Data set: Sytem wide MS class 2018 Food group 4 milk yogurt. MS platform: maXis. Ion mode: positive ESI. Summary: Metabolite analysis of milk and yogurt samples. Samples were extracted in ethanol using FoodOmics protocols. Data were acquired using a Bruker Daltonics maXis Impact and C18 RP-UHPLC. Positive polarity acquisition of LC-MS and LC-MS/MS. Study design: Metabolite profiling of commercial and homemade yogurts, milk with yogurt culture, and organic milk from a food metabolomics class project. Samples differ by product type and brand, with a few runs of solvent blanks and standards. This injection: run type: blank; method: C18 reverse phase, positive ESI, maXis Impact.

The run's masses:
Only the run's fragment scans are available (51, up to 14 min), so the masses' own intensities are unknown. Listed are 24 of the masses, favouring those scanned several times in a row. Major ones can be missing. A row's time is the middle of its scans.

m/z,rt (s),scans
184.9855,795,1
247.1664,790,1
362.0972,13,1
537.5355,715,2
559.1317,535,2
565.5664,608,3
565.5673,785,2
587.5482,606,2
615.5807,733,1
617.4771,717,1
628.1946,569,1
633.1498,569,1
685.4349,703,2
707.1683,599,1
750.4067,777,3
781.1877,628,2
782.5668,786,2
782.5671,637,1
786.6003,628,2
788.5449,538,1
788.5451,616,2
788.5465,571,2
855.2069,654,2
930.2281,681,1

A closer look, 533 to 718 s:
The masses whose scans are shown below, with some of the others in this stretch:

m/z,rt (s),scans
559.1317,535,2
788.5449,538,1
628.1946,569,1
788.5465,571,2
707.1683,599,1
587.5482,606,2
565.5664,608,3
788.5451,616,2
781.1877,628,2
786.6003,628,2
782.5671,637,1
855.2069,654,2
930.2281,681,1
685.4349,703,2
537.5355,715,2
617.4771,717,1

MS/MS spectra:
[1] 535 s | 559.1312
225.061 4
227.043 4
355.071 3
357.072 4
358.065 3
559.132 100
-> Reads as siloxane background ion. A better scan would help confirm this. (p = 0.93)

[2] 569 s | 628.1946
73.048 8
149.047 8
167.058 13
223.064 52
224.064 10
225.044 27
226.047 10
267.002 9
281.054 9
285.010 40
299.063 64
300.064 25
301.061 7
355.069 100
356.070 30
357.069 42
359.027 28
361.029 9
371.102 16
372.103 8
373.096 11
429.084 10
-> Reads as siloxane background ion. (p = 0.95)

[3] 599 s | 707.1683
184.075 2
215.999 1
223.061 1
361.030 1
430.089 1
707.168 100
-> Reads as siloxane background ion. A better scan would help confirm this. (p = 0.93)

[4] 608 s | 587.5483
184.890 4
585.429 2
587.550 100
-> Composition C36H72N2NaO2+; not identified further. This ion alone may not settle the call.

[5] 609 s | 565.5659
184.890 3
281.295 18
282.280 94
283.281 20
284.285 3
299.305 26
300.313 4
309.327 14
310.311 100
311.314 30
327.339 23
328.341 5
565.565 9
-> [M+H]+ of C36H72N2O2; a weak lead is N-[2-(hexadecanoylamino)ethyl]octadecanamide, CCCCCCCCCCCCCCCCCC(=O)NCCNC(=O)CCCCCCCCCCCCCCC or something close to it. (p = 0.52). Class: Fatty Acyls.
Possible structures for C36H72N2O2 [M+H]+ (probability): N-[2-(hexadecanoylamino)ethyl]octadecanamide, CCCCCCCCCCCCCCCCCC(=O)NCCNC(=O)CCCCCCCCCCCCCCC 0.43 | none of these 0.57
Peaks: 281.295 = C18H37N2+ | 282.280 = C18H36NO+ | 299.305 = C18H39N2O+ | 309.327 = C20H41N2+ | 310.311 = C20H40NO+ | 565.565 = C36H73N2O2+ (precursor)

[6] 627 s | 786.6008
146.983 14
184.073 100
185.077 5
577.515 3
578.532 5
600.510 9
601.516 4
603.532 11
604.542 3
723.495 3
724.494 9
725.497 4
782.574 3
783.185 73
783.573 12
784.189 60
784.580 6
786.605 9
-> Composition C44H85NO8P+; not identified further.

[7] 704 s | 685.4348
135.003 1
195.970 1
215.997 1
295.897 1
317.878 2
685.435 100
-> Composition C42H63NaO4P+; not identified further. This ion alone may not settle the call.

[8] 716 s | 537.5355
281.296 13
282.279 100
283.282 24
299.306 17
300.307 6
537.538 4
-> [M+H]+ of C34H68N2O2; a weak lead is N-[2-(hexadecanoylamino)ethyl]hexadecanamide, CCCCCCCCCCCCCCCC(=O)NCCNC(=O)CCCCCCCCCCCCCCC or something close to it. (p = 0.68).
Peaks: 281.296 = C18H37N2+ | 282.279 = C18H36NO+ | 299.306 = C18H39N2O+ | 537.538 = C34H69N2O2+ (precursor)

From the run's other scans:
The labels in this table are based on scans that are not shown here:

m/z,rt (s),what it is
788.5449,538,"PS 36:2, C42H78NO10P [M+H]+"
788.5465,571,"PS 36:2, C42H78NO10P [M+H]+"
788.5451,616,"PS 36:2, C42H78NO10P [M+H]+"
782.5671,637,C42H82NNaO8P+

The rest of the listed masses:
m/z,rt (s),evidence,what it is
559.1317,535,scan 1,probably a siloxane background ion
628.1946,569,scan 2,probably a siloxane background ion
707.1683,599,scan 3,probably a siloxane background ion
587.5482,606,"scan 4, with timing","probably [M+Na]+ of the molecule that gives 565.5664 (tentatively N-[2-(hexadecanoylamino)ethyl]octadecanamide or an isomer), usually a lab contaminant"
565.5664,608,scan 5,"tentatively N-[2-(hexadecanoylamino)ethyl]octadecanamide or an isomer, C36H72N2O2 [M+H]+, usually a lab contaminant"
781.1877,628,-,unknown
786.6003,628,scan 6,probably C44H85NO8P+
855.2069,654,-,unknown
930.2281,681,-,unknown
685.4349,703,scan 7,probably C42H63NaO4P+
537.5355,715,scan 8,"tentatively N-[2-(hexadecanoylamino)ethyl]hexadecanamide or an isomer, C34H68N2O2 [M+H]+, usually a lab contaminant"
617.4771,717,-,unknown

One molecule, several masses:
- At 608 s, 2 masses probably come from one molecule, tentatively N-[2-(hexadecanoylamino)ethyl]octadecanamide or an isomer (C36H72N2O2), usually a lab contaminant: 565.5664 [M+H]+ and 587.5482 [M+Na]+.